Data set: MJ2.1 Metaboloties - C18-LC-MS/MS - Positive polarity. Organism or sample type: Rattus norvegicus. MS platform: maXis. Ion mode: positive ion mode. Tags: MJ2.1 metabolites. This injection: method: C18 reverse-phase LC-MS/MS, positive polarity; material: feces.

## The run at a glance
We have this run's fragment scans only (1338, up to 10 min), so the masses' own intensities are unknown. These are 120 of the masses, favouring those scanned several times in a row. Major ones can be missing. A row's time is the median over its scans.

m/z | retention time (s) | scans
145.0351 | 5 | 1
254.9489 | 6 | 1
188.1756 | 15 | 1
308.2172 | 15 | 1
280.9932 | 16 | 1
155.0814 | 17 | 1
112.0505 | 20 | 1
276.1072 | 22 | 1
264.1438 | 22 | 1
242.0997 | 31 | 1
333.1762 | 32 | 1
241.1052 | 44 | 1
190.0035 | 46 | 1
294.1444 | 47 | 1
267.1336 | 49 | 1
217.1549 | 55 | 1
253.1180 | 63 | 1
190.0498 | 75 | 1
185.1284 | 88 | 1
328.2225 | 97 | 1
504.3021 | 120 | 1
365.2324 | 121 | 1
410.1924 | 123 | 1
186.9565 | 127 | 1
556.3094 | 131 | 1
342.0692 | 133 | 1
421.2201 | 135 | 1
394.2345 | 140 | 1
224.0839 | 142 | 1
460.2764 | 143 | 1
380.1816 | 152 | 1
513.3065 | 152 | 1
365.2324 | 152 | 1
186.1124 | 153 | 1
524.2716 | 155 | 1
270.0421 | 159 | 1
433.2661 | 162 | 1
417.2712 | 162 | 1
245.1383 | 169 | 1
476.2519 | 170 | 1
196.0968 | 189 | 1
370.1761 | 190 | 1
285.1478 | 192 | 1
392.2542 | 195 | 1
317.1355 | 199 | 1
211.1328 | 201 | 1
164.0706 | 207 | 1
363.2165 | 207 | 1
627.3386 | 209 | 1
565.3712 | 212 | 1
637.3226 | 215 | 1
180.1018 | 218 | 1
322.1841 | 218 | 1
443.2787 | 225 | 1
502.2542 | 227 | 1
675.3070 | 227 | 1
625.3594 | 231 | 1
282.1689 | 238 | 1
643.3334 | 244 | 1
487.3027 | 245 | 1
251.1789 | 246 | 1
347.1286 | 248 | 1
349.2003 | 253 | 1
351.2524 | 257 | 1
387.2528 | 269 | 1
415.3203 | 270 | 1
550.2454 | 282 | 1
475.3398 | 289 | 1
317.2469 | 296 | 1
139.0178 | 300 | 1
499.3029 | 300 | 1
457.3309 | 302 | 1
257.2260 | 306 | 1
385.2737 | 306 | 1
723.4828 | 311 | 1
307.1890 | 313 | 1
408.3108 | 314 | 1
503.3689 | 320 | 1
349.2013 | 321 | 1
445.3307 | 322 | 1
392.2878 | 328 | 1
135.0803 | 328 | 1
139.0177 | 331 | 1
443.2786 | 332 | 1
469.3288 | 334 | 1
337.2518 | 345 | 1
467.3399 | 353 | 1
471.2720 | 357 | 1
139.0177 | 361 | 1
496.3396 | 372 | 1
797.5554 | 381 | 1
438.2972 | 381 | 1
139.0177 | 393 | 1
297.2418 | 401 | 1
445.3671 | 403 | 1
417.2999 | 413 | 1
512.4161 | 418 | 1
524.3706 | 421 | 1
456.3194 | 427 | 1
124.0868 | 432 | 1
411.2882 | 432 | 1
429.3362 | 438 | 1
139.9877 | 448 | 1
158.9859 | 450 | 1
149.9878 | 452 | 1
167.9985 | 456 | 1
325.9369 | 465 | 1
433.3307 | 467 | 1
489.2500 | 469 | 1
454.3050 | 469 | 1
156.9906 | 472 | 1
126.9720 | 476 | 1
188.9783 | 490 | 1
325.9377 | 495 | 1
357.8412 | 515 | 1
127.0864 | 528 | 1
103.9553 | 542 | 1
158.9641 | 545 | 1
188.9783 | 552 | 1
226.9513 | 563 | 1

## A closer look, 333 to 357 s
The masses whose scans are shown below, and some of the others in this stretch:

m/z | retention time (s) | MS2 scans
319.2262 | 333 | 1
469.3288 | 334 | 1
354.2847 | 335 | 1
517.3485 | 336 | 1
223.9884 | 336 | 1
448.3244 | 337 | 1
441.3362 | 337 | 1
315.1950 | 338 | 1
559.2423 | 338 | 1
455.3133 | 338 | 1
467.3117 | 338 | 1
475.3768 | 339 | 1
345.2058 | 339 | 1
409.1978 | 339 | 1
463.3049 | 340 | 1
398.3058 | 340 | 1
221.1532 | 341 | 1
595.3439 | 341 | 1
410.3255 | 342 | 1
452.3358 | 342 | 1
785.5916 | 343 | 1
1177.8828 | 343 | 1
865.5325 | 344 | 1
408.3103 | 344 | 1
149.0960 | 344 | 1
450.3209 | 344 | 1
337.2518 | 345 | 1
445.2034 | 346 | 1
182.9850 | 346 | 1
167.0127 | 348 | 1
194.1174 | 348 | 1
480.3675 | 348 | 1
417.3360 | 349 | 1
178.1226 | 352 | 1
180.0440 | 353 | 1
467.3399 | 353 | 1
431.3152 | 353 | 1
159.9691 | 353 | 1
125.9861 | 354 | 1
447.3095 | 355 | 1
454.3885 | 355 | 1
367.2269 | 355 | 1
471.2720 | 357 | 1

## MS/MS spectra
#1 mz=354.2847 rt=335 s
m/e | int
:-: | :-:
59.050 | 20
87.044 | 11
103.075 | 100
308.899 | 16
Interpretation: Ion C17H40NO6+, likely [M+NH4]+ of C17H36O6; structure open. Likely class: Organooxygen compounds.
Assigned peaks: 59.050: C3H7O+; 87.044: C4H7O2+; 103.075: C5H11O2+
Structure candidates for C17H36O6 [M+NH4]+, most likely first: CCCCOCCOCCOCOCCOCCOCCCC (0.42); something else (0.58)

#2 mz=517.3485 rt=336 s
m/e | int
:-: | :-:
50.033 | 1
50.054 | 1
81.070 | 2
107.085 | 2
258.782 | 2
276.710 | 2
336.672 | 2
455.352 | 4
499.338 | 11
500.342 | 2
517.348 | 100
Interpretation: Best ion formula, uncertain: C29H50NaO6+.
Assigned peaks: 81.070: C6H9+; 107.085: C8H11+; 455.352: C28H48NaO3+; 499.338: C29H48NaO5+; 517.348: C29H50NaO6+ precursor

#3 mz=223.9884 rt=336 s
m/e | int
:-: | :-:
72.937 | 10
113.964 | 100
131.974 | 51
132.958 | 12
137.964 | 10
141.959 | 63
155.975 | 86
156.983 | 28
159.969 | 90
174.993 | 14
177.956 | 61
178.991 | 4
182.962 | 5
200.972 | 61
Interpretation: Reads as inorganic or metal-containing ion.

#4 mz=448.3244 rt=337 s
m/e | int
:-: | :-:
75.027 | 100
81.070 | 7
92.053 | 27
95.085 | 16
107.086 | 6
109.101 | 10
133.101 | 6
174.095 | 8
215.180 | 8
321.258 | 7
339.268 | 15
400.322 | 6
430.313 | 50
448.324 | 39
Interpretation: Best ion formula, uncertain: C27H46NO2S+.
Assigned peaks: 75.027: C3H7S+; 81.070: C6H9+; 92.053: C3H10NS+; 95.085: C7H11+; 107.086: C8H11+; 109.101: C8H13+; 133.101: C10H13+; 174.095: C8H16NOS+; 215.180: C16H23+; 321.258: C24H33+; 339.268: C24H35O+; 400.322: C26H42NO2+; 430.313: C27H44NOS+; 448.324: C27H46NO2S+ precursor

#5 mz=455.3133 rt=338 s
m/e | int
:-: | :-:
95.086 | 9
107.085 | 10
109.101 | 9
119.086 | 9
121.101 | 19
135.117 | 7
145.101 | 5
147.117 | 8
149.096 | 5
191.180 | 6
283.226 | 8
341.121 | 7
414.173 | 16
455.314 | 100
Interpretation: Best ion formula, uncertain: C27H44NaO4+. A better scan would help confirm this.
Assigned peaks: 95.086: C7H11+; 107.085: C8H11+; 109.101: C8H13+; 119.086: C9H11+; 121.101: C9H13+; 135.117: C10H15+; 145.101: C11H13+; 147.117: C11H15+; 149.096: C10H13O+; 191.180: C14H23+; 283.226: C17H31O3+; 455.314: C27H44NaO4+ precursor

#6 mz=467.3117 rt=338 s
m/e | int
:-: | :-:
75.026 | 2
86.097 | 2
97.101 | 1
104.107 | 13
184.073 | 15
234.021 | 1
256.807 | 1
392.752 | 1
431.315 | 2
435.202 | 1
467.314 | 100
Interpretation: By mass alone: 104.107 C5H14NO+, 97.101 C7H13+, 86.097 C5H12N+. No formula scored well. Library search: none.

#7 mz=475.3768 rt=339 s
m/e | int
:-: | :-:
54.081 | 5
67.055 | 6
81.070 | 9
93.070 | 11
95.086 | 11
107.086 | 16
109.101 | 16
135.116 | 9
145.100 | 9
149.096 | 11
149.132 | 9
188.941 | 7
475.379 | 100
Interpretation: Best ion formula, uncertain: C30H51O4+.
Assigned peaks: 67.055: C5H7+; 81.070: C6H9+; 93.070: C7H9+; 95.086: C7H11+; 107.086: C8H11+; 109.101: C8H13+; 135.116: C10H15+; 145.100: C11H13+; 149.096: C10H13O+; 149.132: C11H17+; 475.379: C30H51O4+ precursor
Structure candidates for C30H50O4 [M+H]+, most likely first: Soyasapogenol A, CC1(C)CC2C3=CCC4C5(C)CCC(O)C(C)(CO)C5CCC4(C)C3(C)CCC2(C)C(O)C1O (0.09); Dihydropriverogenin A, CC1(C)CC(O)C2(CO)C(O)CC3(C)C(=CCC4C5(C)CCC(O)C(C)(C)C5CCC43C)C2C1 (0.08); CC12CCC3C(C)(CO)C(O)CCC3(C)C1CCC1C(=CCC3C(C)(C)C(O)C(O)CC13C)C2 (0.06); Abudinol B, CC12CCC(O)C(C)(C)OC1CCC(=C1CCC3C1(C)CCC1OC(C)(C)C(O)CCC13C)C2 (0.03); something else (0.74)

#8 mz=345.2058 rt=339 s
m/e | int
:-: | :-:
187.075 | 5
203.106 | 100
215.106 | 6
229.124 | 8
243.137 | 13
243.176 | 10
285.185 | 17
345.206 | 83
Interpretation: Ion C21H29O4+, likely [M+H]+ of C21H28O4; structure open. Likely class: Prenol lipids.
Assigned peaks: 187.075: C12H11O2+; 203.106: C13H15O2+; 215.106: C14H15O2+; 243.137: C16H19O2+; 243.176: C17H23O+; 285.185: C19H25O2+; 345.206: C21H29O4+ precursor
Structure candidates for C21H28O4 [M+H]+, most likely first: COC(=O)C1(C)CCCC2(C)c3cc(O)c(C(C)C)cc3C(=O)CC12 (0.13); COC(=O)C1(C)CCCC2(C)c3cc(OC)c(C(C)=O)cc3CCC12 (0.10); COC(=O)C1(C)CCCC2(C)c3ccc(C(C)C)cc3OC(=O)CC12 (0.05); something else (0.72)

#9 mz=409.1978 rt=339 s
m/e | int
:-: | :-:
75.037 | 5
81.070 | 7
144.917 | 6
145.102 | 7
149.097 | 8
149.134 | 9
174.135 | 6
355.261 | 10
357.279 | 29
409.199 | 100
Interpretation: By mass alone: 145.102 C11H13+, 81.070 C6H9+. No formula scored well. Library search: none.

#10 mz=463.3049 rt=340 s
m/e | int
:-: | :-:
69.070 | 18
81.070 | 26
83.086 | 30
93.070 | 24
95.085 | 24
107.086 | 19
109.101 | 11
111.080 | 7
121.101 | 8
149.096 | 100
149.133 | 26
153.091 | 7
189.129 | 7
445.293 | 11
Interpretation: Ion formula C27H43O6+; adduct and structure open.
Assigned peaks: 69.070: C5H9+; 81.070: C6H9+; 83.086: C6H11+; 93.070: C7H9+; 95.085: C7H11+; 107.086: C8H11+; 109.101: C8H13+; 111.080: C7H11O+; 121.101: C9H13+; 149.096: C10H13O+; 149.133: C11H17+; 153.091: C9H13O2+; 445.293: C27H41O5+

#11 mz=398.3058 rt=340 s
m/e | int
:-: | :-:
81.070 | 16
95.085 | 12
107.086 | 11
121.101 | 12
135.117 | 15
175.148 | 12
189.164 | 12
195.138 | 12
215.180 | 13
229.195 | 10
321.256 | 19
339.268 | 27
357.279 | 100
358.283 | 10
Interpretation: Best ion formula, uncertain: C26H40NO2+.
Assigned peaks: 81.070: C6H9+; 95.085: C7H11+; 107.086: C8H11+; 121.101: C9H13+; 135.117: C10H15+; 175.148: C13H19+; 189.164: C14H21+; 195.138: C12H19O2+; 215.180: C16H23+; 229.195: C17H25+; 321.256: C24H33+; 339.268: C24H35O+; 357.279: C24H37O2+
Structure candidates for C26H43NO4 [M+H-2H2O]+, most likely first: CC(=O)NC1CC2CC(O)CCC2(C)C2CCC3(C)C(C(C)CCC(=O)O)CCC3C12 (0.10); CC(=O)NC1CCC2(C)C(C1)CC(O)C1C2CCC2(C)C(C(C)CCC(=O)O)CCC12 (in silico) (0.07); something else (0.83)

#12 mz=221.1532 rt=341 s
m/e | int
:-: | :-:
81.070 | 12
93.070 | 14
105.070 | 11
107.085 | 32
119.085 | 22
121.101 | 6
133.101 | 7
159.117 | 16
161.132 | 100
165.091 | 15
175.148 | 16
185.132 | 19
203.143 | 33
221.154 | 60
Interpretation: Ion C14H21O2+, likely [M+H]+ of C14H20O2; structure open.
Assigned peaks: 81.070: C6H9+; 93.070: C7H9+; 105.070: C8H9+; 107.085: C8H11+; 119.085: C9H11+; 121.101: C9H13+; 133.101: C10H13+; 159.117: C12H15+; 161.132: C12H17+; 165.091: C10H13O2+; 175.148: C13H19+; 185.132: C14H17+; 203.143: C14H19O+; 221.154: C14H21O2+ precursor

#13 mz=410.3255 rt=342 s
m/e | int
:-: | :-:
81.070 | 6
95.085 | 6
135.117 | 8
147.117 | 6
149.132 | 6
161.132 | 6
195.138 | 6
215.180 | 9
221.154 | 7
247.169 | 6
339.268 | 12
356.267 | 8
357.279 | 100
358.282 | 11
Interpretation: [M+NH4]+ of Deoxycholic acid (C24H40O4); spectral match. CC(CCC(=O)O)C1CCC2C3CCC4CC(O)CCC4(C)C3CC(O)C12C The spectrum does not separate it from ChenoDeoxyCholic acid (CC(CCC(=O)O)C1CCC2C3C(O)CC4CC(O)CCC4(C)C3CCC12C).
Assigned peaks: 81.070: C6H9+; 95.085: C7H11+; 135.117: C10H15+; 147.117: C11H15+; 149.132: C11H17+; 161.132: C12H17+; 195.138: C12H19O2+; 215.180: C16H23+; 221.154: C14H21O2+; 339.268: C24H35O+; 357.279: C24H37O2+

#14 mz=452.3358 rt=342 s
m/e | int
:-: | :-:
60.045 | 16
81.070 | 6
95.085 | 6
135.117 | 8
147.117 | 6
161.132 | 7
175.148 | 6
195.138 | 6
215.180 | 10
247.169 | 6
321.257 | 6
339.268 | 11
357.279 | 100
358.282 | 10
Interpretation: Ion C26H46NO5+, likely [M+NH4]+ of C26H42O5; structure open. Likely class: Steroids and steroid derivatives.
Assigned peaks: 81.070: C6H9+; 95.085: C7H11+; 135.117: C10H15+; 147.117: C11H15+; 161.132: C12H17+; 175.148: C13H19+; 195.138: C12H19O2+; 215.180: C16H23+; 247.169: C16H23O2+; 321.257: C24H33+; 339.268: C24H35O+; 357.279: C24H37O2+
Structure candidates for C26H42O5 [M+NH4]+, most likely first: CC(=O)OC1CC2CC(O)CCC2(C)C2CCC3(C)C(C(C)CCC(=O)O)CCC3C12 (0.11); CC(=O)OC1CCC2(C)C(CCC3C2CC(O)C2(C)C(C(C)CCC(=O)O)CCC32)C1 (0.10); CC(=O)OC1CCC2(C)C(C1)CC(O)C1C2CCC2(C)C(C(C)CCC(=O)O)CCC12 (0.09); CC(=O)OC1CC2C(CCC3CC(O)CCC32C)C2CCC(C(C)CCC(=O)O)C12C (0.05); something else (0.65)

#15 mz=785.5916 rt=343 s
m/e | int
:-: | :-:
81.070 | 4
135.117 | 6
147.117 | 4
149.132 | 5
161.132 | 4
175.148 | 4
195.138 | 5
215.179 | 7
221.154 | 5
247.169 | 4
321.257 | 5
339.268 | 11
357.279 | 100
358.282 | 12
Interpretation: Elutes with scan 13, and the two masses fit one molecule, C24H40O4, as [M+NH4]+ there and [2M+H]+ here. That would make the ion C48H81O8+.
Assigned peaks: 81.070: C6H9+; 135.117: C10H15+; 147.117: C11H15+; 149.132: C11H17+; 161.132: C12H17+; 175.148: C13H19+; 195.138: C12H19O2+; 215.179: C16H23+; 221.154: C14H21O2+; 247.169: C16H23O2+; 321.257: C24H33+; 339.268: C24H35O+; 357.279: C24H37O2+

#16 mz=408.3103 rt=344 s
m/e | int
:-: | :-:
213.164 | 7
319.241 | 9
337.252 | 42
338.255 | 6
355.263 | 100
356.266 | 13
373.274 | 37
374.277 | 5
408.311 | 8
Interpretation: Tentatively 7alpha-hydroxy-3-oxo-5beta-cholan-24-oate, CC(CCC(=O)O)C1CCC2C3C(O)CC4CC(=O)CCC4(C)C3CCC12C or a related isomer (C24H38O4, [M+NH4]+). Likely class: Steroids and steroid derivatives.
Assigned peaks: 213.164: C16H21+; 319.241: C24H31+; 337.252: C24H33O+; 355.263: C24H35O2+; 373.274: C24H37O3+; 408.311: C24H42NO4+ precursor

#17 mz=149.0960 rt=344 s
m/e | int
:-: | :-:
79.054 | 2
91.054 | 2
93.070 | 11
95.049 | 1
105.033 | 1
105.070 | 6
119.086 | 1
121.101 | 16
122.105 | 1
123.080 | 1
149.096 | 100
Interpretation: Ion formula C10H13O+; adduct and structure open.
Assigned peaks: 79.054: C6H7+; 91.054: C7H7+; 93.070: C7H9+; 95.049: C6H7O+; 105.033: C7H5O+; 105.070: C8H9+; 119.086: C9H11+; 121.101: C9H13+; 123.080: C8H11O+; 149.096: C10H13O+ precursor

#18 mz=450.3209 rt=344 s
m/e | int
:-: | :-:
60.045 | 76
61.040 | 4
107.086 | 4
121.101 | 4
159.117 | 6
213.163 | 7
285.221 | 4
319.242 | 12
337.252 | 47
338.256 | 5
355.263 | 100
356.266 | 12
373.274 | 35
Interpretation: Best ion formula, uncertain: C26H44NO5+.
Assigned peaks: 107.086: C8H11+; 121.101: C9H13+; 159.117: C12H15+; 213.163: C16H21+; 285.221: C20H29O+; 319.242: C24H31+; 337.252: C24H33O+; 355.263: C24H35O2+; 373.274: C24H37O3+

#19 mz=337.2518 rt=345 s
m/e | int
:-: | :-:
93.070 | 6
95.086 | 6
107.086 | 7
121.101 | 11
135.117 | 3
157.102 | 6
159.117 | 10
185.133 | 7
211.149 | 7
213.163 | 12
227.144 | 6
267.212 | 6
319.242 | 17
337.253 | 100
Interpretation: Ion formula C24H33O+; adduct and structure open.
Assigned peaks: 93.070: C7H9+; 95.086: C7H11+; 107.086: C8H11+; 121.101: C9H13+; 135.117: C10H15+; 157.102: C12H13+; 159.117: C12H15+; 185.133: C14H17+; 211.149: C16H19+; 213.163: C16H21+; 227.144: C16H19O+; 267.212: C20H27+; 319.242: C24H31+; 337.253: C24H33O+ precursor

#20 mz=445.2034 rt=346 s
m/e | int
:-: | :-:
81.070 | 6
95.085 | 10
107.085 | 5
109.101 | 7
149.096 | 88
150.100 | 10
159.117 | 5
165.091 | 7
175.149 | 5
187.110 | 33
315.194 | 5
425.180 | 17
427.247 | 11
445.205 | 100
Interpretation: By mass alone: 159.117 C12H15+, 149.096 C10H13O+, 109.101 C8H13+, 107.085 C8H11+, 95.085 C7H11+, 81.070 C6H9+. No formula scored well. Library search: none.

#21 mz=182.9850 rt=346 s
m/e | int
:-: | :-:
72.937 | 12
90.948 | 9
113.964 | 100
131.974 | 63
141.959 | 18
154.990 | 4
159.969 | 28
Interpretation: Reads as inorganic or metal-containing ion.

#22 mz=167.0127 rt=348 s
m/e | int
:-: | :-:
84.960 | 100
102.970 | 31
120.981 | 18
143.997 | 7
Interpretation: Reads as inorganic or metal-containing ion.

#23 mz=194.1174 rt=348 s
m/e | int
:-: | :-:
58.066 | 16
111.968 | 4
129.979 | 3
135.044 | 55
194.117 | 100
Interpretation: [M]+ of C11H16NO2; best candidate, uncertain: (4-carboxyphenyl)methyl-trimethylazanium, C[N+](C)(C)Cc1ccc(C(=O)O)cc1.
Assigned peaks: 58.066: C3H8N+; 135.044: C8H7O2+; 194.117: C11H16NO2+ precursor
Structure candidates for C11H16NO2 [M]+, most likely first: (4-carboxyphenyl)methyl-trimethylazanium, C[N+](C)(C)Cc1ccc(C(=O)O)cc1 (0.58); (3-carboxyphenyl)methyl-trimethylazanium, C[N+](C)(C)Cc1cccc(C(=O)O)c1 (0.06); something else (0.36)

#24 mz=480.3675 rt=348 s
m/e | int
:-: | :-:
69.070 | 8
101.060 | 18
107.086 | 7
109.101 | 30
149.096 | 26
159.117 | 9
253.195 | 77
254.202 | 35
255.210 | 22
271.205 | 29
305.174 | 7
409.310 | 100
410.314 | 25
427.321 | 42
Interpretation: Ion C28H50NO5+, likely [M+NH4]+ of C28H46O5; structure open. Likely class: Steroids and steroid derivatives.
Assigned peaks: 69.070: C5H9+; 101.060: C5H9O2+; 107.086: C8H11+; 109.101: C8H13+; 149.096: C10H13O+; 159.117: C12H15+; 253.195: C19H25+; 254.202: C19H26+•; 255.210: C19H27+; 409.310: C28H41O2+; 427.321: C28H43O3+
Structure candidates for C28H46O5 [M+NH4]+, most likely first: CC(C=CC(C)C1CCC2C3C(O)CC4CC(O)CCC4(C)C3CC(O)C12C)C(C)C(=O)O (0.08); Hippuristanol, CC1CC2(OC3CC4C5CCC6CC(O)CCC6(C)C5C(O)CC4(C)C3C2(C)O)OC1(C)C (0.04); CC(C)C(C=CC(C)C1CCC2C3C(O)CC4CC(O)CCC4(C)C3CC(O)C12C)C(=O)O (0.04); something else (0.84)

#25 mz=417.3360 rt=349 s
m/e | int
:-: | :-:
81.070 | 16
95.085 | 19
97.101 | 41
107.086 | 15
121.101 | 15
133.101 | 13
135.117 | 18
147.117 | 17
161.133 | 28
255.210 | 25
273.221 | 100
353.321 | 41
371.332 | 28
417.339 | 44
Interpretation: Ion formula C27H45O3+; adduct and structure open.
Assigned peaks: 81.070: C6H9+; 95.085: C7H11+; 97.101: C7H13+; 107.086: C8H11+; 121.101: C9H13+; 133.101: C10H13+; 135.117: C10H15+; 147.117: C11H15+; 161.133: C12H17+; 255.210: C19H27+; 273.221: C19H29O+; 353.321: C26H41+; 371.332: C26H43O+; 417.339: C27H45O3+ precursor

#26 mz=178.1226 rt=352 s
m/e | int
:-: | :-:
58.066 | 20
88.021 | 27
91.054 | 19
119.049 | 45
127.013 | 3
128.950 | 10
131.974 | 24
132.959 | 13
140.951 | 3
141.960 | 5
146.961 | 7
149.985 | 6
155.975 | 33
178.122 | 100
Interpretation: Ion formula C11H16NO+; adduct and structure open.

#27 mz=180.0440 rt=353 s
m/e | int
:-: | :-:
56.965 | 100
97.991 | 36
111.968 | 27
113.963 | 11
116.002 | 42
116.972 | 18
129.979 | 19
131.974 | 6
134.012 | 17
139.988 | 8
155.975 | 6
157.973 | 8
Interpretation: Probably not a sample metabolite as such: calcium adduct ion, CaC6H10N3O+.

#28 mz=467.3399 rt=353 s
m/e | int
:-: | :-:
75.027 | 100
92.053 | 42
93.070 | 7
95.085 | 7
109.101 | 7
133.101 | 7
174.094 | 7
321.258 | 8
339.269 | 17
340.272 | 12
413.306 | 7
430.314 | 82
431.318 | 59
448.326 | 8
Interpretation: Losses from the precursor: 2 H2O to 431.318. By mass alone: 133.101 C10H13+, 109.101 C8H13+, 95.085 C7H11+, 93.070 C7H9+. No formula scored well. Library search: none.

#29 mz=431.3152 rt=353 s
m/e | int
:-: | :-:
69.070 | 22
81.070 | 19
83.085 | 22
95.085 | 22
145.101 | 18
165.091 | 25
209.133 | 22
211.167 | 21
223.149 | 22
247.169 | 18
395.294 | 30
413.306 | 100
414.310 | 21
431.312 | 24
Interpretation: Ion formula C27H43O4+; adduct and structure open.
Assigned peaks: 69.070: C5H9+; 81.070: C6H9+; 83.085: C6H11+; 95.085: C7H11+; 145.101: C11H13+; 165.091: C10H13O2+; 209.133: C16H17+; 223.149: C17H19+; 247.169: C16H23O2+; 395.294: C27H39O2+; 413.306: C27H41O3+; 431.312: C27H43O4+ precursor

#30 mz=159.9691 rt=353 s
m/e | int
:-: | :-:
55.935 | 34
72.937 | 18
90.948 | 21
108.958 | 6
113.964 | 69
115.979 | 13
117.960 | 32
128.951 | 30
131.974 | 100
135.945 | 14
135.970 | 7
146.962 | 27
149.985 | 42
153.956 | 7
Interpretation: Reads as inorganic or metal-containing ion.

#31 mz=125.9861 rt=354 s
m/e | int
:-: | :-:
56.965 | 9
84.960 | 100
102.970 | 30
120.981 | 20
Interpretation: Probably not a sample metabolite as such: calcium adduct ion, CaC3H4NO2+.

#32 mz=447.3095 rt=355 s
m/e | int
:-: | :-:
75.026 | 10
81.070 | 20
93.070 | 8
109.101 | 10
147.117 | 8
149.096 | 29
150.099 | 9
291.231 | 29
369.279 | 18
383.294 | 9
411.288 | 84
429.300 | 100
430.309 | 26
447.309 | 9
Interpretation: Ion formula C27H43O5+; adduct and structure open.
Assigned peaks: 81.070: C6H9+; 93.070: C7H9+; 109.101: C8H13+; 147.117: C11H15+; 149.096: C10H13O+; 291.231: C19H31O2+; 369.279: C25H37O2+; 383.294: C26H39O2+; 411.288: C27H39O3+; 429.300: C27H41O4+; 430.309: C27H42O4+•; 447.309: C27H43O5+ precursor

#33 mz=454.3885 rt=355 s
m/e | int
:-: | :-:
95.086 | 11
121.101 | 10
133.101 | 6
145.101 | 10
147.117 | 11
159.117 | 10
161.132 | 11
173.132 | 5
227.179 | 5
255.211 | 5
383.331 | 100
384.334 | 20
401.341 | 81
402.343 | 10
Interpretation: 5beta-cholestane-3alpha,7alpha,12alpha,26-tetrol, CC(CO)CCCC(C)C1CCC2C3C(O)CC4CC(O)CCC4(C)C3CC(O)C12C or a close isomer (C27H48O4, [M+NH4]+). Likely class: Steroids and steroid derivatives.
Assigned peaks: 95.086: C7H11+; 121.101: C9H13+; 133.101: C10H13+; 145.101: C11H13+; 147.117: C11H15+; 159.117: C12H15+; 161.132: C12H17+; 173.132: C13H17+; 227.179: C17H23+; 383.331: C27H43O+; 401.341: C27H45O2+
Structure candidates for C27H48O4 [M+NH4]+, most likely first: 5beta-cholestane-3alpha,7alpha,12alpha,26-tetrol, CC(CO)CCCC(C)C1CCC2C3C(O)CC4CC(O)CCC4(C)C3CC(O)C12C (0.41); 5beta-Cholestane-3alpha,7alpha,12alpha,23-tetrol, CC(C)CC(O)CC(C)C1CCC2C3C(O)CC4CC(O)CCC4(C)C3CC(O)C12C (0.05); Cholestane-3,7,12,25-tetrol, CC(CCCC(C)(C)O)C1CCC2C3C(O)CC4CC(O)CCC4(C)C3CC(O)C12C (0.04); 5alpha-Cholestane-3alpha,7alpha,16alpha,26-tetrol, CC(CO)CCCC(C)C1C(O)CC2C3C(O)CC4CC(O)CCC4(C)C3CCC21C (0.04); 5beta-cholestane-3alpha,7alpha,12alpha,24-tetrol, CC(C)C(O)CCC(C)C1CCC2C3C(O)CC4CC(O)CCC4(C)C3CC(O)C12C (0.03); something else (0.43)

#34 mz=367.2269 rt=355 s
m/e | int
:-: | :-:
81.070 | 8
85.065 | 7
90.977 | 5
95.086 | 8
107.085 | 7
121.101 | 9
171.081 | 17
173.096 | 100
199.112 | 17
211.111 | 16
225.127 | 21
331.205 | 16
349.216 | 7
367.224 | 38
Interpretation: Ion formula C24H31O3+; adduct and structure open. Likely class: Steroids and steroid derivatives.
Assigned peaks: 81.070: C6H9+; 85.065: C5H9O+; 95.086: C7H11+; 107.085: C8H11+; 121.101: C9H13+; 171.081: C12H11O+; 173.096: C12H13O+; 199.112: C14H15O+; 211.111: C15H15O+; 225.127: C16H17O+; 331.205: C24H27O+; 349.216: C24H29O2+; 367.224: C24H31O3+ precursor

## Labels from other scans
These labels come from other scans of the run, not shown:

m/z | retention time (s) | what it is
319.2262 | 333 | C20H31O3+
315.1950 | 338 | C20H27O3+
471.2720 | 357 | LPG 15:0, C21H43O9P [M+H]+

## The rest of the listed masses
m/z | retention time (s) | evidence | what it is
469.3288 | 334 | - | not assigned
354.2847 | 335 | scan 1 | probably C17H36O6 [M+NH4]+
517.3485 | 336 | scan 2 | tentatively C29H50NaO6+
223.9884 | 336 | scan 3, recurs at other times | probably an inorganic or metal-containing ion (perhaps background, or a peak's tail)
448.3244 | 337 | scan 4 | tentatively C27H46NO2S+
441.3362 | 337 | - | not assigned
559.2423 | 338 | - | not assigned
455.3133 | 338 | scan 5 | tentatively C27H44NaO4+
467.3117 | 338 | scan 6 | not assigned
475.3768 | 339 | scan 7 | tentatively C30H51O4+
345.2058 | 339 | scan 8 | probably C21H28O4 [M+H]+
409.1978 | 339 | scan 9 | not assigned
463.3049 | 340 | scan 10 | C27H43O6+
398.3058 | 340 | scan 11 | tentatively C26H40NO2+
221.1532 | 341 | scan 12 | probably C14H20O2 [M+H]+
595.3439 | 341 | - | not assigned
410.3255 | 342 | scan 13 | putatively Deoxycholic acid or an isomer, C24H40O4 [M+NH4]+
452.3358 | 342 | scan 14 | probably C26H42O5 [M+NH4]+
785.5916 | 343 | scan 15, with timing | probably [2M+H]+ of the molecule that gives 410.3255 (putatively Deoxycholic acid or an isomer)
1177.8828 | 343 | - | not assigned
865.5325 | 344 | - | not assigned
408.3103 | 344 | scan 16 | tentatively 7alpha-hydroxy-3-oxo-5beta-cholan-24-oate or an isomer, C24H38O4 [M+NH4]+
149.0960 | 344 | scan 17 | C10H13O+
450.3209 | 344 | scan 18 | tentatively C26H44NO5+
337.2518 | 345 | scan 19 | C24H33O+
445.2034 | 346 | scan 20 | not assigned
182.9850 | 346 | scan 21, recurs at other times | probably an inorganic or metal-containing ion (perhaps background, or a peak's tail)
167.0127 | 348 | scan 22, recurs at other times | probably an inorganic or metal-containing ion (perhaps background, or a peak's tail)
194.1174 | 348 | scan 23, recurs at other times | tentatively (4-carboxyphenyl)methyl-trimethylazanium, C11H16NO2 [M]+, usually a lab contaminant (perhaps background, or a peak's tail)
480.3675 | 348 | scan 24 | probably C28H46O5 [M+NH4]+
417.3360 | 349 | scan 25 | C27H45O3+
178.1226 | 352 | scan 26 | probably C11H16NO+
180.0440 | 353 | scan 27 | probably a calcium adduct ion
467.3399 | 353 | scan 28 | not assigned
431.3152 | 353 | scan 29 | C27H43O4+
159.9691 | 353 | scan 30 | probably an inorganic or metal-containing ion
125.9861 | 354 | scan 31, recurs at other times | probably a calcium adduct ion (perhaps background, or a peak's tail)
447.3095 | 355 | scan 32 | C27H43O5+
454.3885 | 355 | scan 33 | 5beta-cholestane-3alpha,7alpha,12alpha,26-tetrol or an isomer, C27H48O4 [M+NH4]+
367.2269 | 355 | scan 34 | C24H31O3+

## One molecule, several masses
- At 342 s, 2 masses probably come from one molecule, putatively Deoxycholic acid or an isomer (C24H40O4): 410.3255 [M+NH4]+ and 785.5916 [2M+H]+.